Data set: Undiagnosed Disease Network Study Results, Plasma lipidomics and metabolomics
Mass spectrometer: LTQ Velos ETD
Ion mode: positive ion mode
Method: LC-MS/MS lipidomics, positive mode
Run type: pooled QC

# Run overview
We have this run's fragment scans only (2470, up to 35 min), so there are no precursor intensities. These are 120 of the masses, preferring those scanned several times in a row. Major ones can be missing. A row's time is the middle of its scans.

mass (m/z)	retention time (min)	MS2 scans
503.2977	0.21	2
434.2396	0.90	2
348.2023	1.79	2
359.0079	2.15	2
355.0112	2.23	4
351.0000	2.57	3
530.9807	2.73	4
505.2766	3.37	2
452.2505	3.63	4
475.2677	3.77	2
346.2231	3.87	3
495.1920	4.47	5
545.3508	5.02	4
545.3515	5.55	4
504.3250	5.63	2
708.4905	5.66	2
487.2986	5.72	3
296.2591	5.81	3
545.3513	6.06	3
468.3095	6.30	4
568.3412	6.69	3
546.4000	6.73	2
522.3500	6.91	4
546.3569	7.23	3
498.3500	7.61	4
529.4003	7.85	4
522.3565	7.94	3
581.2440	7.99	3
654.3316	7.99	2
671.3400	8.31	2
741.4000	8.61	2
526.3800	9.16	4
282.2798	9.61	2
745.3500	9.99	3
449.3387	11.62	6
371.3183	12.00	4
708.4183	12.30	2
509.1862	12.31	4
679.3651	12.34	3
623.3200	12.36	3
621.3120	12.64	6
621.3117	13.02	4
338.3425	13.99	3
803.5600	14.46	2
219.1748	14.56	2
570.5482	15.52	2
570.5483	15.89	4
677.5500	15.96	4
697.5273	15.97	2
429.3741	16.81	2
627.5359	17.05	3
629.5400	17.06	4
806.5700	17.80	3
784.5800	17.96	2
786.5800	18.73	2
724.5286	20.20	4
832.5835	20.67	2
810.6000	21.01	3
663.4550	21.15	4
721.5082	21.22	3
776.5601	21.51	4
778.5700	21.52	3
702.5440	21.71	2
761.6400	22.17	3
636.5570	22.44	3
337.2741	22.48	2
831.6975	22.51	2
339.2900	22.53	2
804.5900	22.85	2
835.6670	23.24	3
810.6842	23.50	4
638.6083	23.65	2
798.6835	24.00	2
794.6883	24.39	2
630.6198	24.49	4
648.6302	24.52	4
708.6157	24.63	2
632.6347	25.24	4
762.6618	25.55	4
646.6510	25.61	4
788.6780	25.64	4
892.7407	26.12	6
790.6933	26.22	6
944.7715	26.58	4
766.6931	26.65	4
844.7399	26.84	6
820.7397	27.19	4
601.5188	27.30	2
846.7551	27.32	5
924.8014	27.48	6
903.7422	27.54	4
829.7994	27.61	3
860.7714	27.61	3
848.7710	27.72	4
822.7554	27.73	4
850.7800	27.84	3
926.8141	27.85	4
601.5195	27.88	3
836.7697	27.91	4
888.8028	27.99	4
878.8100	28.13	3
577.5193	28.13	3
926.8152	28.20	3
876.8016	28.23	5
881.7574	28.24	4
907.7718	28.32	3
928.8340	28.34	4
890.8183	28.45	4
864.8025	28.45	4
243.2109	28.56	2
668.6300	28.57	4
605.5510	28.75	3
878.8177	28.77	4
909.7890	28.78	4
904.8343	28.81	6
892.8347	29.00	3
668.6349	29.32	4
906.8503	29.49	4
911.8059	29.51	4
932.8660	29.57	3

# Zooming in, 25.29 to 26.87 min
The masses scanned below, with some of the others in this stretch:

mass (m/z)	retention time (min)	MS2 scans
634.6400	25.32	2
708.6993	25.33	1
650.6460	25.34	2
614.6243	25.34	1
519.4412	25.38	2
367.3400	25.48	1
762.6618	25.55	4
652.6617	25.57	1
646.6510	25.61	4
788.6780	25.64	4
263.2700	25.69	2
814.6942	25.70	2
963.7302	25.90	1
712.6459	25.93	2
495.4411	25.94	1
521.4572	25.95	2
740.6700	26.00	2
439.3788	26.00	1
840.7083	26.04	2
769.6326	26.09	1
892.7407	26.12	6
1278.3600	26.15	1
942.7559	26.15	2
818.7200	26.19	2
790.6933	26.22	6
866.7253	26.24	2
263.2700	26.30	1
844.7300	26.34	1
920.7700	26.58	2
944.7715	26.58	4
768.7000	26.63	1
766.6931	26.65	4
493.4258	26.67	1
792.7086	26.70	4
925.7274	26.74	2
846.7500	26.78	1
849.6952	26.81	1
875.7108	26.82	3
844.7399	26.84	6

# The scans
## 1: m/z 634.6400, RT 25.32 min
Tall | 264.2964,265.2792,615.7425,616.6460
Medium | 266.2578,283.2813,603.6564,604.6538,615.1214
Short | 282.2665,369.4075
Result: Tentative composition C42H82NO2+. What was isolated is the M+2 isotope of that ion.

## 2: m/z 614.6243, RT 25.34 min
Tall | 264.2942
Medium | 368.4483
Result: Tentative composition C42H80NO+. This scan alone may not settle the call. Much of the strong signal is not assigned to this ion.

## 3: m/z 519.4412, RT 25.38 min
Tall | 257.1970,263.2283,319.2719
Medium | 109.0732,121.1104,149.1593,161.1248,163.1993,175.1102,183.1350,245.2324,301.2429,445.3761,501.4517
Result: Ion formula C33H59O4+; adduct and structure open. This scan alone may not settle the call.

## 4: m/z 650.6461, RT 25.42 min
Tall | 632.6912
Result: Tentative composition C42H84NO3+. Much of the strong signal is not assigned to this ion.

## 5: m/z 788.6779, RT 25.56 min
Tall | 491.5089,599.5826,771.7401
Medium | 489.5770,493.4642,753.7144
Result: Tentative composition C49H90NO6+. This scan alone may not settle the call.

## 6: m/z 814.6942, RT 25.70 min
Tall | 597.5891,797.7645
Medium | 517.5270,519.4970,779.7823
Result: Ion formula C51H92NO6+; adduct and structure open. This scan alone may not settle the call. Much of the strong signal is not assigned to this ion.

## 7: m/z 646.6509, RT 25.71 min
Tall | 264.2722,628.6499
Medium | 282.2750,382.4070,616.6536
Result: Tentative composition C43H84NO2+.

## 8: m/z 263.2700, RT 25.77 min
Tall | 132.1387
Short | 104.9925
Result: Tentative composition C14H35N2O2+.
Peaks: 132.1387 C7H18NO+

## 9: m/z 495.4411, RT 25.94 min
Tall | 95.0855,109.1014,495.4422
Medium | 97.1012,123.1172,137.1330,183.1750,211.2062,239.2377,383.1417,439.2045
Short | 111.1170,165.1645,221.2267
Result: Tentative composition C31H59O4+.
Peaks: 95.0855 C7H11+; 97.1012 C7H13+; 109.1014 C8H13+; 111.1170 C8H15+; 123.1172 C9H15+; 137.1330 C10H17+; 165.1645 C12H21+; 183.1750 C12H23O+; 211.2062 C14H27O+; 221.2267 C16H29+; 239.2377 C16H31O+; 495.4422 precursor

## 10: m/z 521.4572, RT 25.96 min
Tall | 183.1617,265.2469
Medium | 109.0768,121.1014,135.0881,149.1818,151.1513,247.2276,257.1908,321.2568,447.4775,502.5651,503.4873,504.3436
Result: Ion formula C33H61O4+; adduct and structure open. This scan alone may not settle the call.

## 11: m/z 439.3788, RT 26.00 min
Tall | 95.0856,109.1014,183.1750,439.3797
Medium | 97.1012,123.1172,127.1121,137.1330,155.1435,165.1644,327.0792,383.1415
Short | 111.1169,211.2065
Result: Tentative composition C27H51O4+. Likely class: Glycerolipids.
Peaks: 95.0856 C7H11+; 97.1012 C7H13+; 109.1014 C8H13+; 111.1169 C8H15+; 123.1172 C9H15+; 127.1121 C8H15O+; 137.1330 C10H17+; 155.1435 C10H19O+; 165.1644 C12H21+; 183.1750 C12H23O+; 211.2065 C14H27O+; 439.3797 precursor

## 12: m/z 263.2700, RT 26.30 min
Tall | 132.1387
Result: Tentative composition C14H35N2O2+.
Peaks: 132.1387 C7H18NO+

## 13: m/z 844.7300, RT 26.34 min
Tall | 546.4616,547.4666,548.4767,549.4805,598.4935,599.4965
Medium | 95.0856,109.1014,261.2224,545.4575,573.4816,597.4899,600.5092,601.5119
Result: Tentative composition C53H96NO6+. What was isolated is the M+2 isotope of that ion.

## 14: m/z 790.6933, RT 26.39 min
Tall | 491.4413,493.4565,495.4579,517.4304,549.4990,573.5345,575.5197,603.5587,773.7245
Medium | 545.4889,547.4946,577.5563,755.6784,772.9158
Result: Tentative composition C49H92NO6+.

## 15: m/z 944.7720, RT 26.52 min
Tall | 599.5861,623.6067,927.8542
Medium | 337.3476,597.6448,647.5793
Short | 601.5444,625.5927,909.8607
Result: Tentative composition C61H102NO6+.
Peaks: 337.3476 C23H45O+; 625.5927 C43H77O2+; 647.5793 C45H75O2+

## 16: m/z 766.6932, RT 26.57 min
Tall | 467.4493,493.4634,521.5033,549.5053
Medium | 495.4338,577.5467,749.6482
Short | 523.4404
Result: Ion formula C47H92NO6+; adduct and structure open. This scan alone may not settle the call.

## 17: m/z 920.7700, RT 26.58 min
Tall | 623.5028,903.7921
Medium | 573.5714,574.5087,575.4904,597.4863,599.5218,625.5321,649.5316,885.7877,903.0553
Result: Ion formula C59H102NO6+; adduct and structure open. Much of the strong signal is not assigned to this ion.

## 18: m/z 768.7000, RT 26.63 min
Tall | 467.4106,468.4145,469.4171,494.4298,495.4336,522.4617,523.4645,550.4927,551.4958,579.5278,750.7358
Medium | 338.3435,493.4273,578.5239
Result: Tentative composition C47H92NO6+. What was isolated is the M+2 isotope of that ion.

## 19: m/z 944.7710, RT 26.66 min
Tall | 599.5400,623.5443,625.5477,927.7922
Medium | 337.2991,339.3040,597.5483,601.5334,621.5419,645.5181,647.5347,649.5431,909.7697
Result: Tentative composition C61H102NO6+.
Peaks: 339.3040 C25H39+; 597.5483 C37H73O5+; 599.5400 C40H71O3+; 601.5334 C43H69O+; 621.5419 C46H69+; 649.5431 C40H73O6+

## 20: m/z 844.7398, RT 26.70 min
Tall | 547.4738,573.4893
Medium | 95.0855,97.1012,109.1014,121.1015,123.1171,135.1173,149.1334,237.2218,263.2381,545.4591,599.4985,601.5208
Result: triacylglycerol; TG 50:4; C53H94O6; [M+NH4]+.
Peaks: 95.0855 C7H11+; 97.1012 C7H13+; 109.1014 C8H13+; 121.1015 C9H13+; 123.1171 C9H15+; 135.1173 C10H15+; 149.1334 C11H17+; 237.2218 C16H29O+; 263.2381 C18H31O+; 545.4591 C35H61O4+; 547.4738 C35H63O4+; 573.4893 C37H65O4+; 601.5208 C39H69O4+

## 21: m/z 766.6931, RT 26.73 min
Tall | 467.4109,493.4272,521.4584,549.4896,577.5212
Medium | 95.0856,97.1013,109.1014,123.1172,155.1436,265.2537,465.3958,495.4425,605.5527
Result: Lipid: TG 44:1 (C47H88O6, [M+NH4]+).
Peaks: 95.0856 C7H11+; 97.1013 C7H13+; 109.1014 C8H13+; 123.1172 C9H15+; 155.1436 C10H19O+; 265.2537 C18H33O+; 465.3958 C29H53O4+; 467.4109 C29H55O4+; 493.4272 C31H57O4+; 495.4425 C31H59O4+; 521.4584 C33H61O4+; 549.4896 C35H65O4+; 577.5212 C37H69O4+; 605.5527 C39H73O4+

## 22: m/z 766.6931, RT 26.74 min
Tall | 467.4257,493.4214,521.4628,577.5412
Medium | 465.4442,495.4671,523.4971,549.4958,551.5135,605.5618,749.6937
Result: Ion formula C47H92NO6+; adduct and structure open.

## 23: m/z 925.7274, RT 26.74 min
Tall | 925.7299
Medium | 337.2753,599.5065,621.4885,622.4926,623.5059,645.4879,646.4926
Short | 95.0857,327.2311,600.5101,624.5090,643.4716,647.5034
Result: Likely formula C59H98O6 ([M+Na]+, ion C59H98NaO6+). Likely class: Glycerolipids.
Peaks: 95.0857 C7H11+; 337.2753 C21H37O3+; 599.5065 C39H67O4+; 623.5059 C41H67O4+; 925.7299 precursor

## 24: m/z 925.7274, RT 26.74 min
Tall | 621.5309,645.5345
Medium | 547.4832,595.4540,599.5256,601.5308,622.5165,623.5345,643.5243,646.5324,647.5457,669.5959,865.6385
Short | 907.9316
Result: Ion formula C59H98NaO6+; adduct and structure open. This scan alone may not settle the call.

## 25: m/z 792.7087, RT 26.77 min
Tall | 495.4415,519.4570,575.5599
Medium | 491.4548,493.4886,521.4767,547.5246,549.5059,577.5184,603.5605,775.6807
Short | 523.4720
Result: Likely formula C49H90O6 ([M+NH4]+, ion C49H94NO6+). Likely class: Glycerolipids.
Peaks: 495.4415 C31H59O4+; 523.4720 C33H63O4+; 577.5184 C37H69O4+; 775.6807 C49H91O6+ (loss of NH3)

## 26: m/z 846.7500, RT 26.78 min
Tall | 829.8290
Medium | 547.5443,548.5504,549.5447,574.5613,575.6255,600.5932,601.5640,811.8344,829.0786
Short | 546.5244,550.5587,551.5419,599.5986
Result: Tentative composition C53H98NO6+. What was isolated is the M+2 isotope of that ion.

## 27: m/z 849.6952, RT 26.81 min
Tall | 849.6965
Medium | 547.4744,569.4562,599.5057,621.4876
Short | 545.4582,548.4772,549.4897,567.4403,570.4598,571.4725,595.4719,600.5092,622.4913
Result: Appears at about the same time as scan 20, and together they fit one molecule, C53H94O6, as [M+NH4]+ there and [M+Na]+ here. The ion is then C53H94NaO6+.
Peaks: 547.4744 C35H63O4+; 549.4897 C35H65O4+; 599.5057 C39H67O4+; 621.4876 C39H66NaO4+; 849.6965 precursor

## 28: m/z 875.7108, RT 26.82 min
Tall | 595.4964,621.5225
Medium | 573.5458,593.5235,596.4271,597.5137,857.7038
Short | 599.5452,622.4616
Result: Tentative composition C55H96NaO6+.
Peaks: 573.5458 C35H73O5+; 595.4964 C36H67O6+; 621.5225 C40H70NaO3+; 857.7038 C55H94NaO5+ (loss of H2O)

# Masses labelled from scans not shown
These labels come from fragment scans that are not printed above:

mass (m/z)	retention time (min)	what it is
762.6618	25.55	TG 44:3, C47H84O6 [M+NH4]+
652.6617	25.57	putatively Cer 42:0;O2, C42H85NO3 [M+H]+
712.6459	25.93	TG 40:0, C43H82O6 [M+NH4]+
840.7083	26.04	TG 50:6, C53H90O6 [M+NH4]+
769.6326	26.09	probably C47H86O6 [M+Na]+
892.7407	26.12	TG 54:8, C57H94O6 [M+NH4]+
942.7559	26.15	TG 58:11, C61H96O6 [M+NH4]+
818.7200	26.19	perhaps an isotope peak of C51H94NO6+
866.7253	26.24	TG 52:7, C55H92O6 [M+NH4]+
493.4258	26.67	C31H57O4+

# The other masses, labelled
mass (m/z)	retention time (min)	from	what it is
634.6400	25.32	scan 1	perhaps an isotope peak of C42H82NO2+
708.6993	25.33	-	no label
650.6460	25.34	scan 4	tentatively C42H84NO3+ (the spectrum may be mixed)
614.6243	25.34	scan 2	tentatively C42H80NO+ (the spectrum may be mixed)
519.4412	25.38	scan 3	probably C33H59O4+
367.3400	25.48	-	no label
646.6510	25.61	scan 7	tentatively C43H84NO2+
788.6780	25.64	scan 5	tentatively C49H90NO6+
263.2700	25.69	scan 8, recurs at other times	tentatively C14H35N2O2+ (perhaps background, or a peak's tail)
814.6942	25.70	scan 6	probably C51H92NO6+ (the spectrum may be mixed)
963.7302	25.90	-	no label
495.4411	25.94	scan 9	tentatively C31H59O4+
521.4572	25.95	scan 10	probably C33H61O4+
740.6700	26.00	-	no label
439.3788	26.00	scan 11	tentatively C27H51O4+
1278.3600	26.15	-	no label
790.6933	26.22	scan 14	tentatively C49H92NO6+
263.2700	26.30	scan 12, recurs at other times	tentatively C14H35N2O2+ (perhaps background, or a peak's tail)
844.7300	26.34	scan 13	perhaps an isotope peak of C53H96NO6+
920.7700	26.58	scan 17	probably C59H102NO6+ (the spectrum may be mixed)
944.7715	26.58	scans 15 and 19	tentatively C61H102NO6+
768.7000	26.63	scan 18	perhaps an isotope peak of C47H92NO6+
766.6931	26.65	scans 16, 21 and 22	TG 44:1, C47H88O6 [M+NH4]+
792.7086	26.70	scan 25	probably C49H90O6 [M+NH4]+
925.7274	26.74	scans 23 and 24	probably C59H98O6 [M+Na]+
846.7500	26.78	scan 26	perhaps an isotope peak of C53H98NO6+
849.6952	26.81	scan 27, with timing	probably [M+Na]+ of the molecule that gives 844.7399 (TG 50:4)
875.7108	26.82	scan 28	tentatively C55H96NaO6+
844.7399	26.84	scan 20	TG 50:4, C53H94O6 [M+NH4]+

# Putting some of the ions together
- At 26.84 min, 2 masses probably come from one molecule, TG 50:4 (C53H94O6): 844.7399 [M+NH4]+ and 849.6952 [M+Na]+.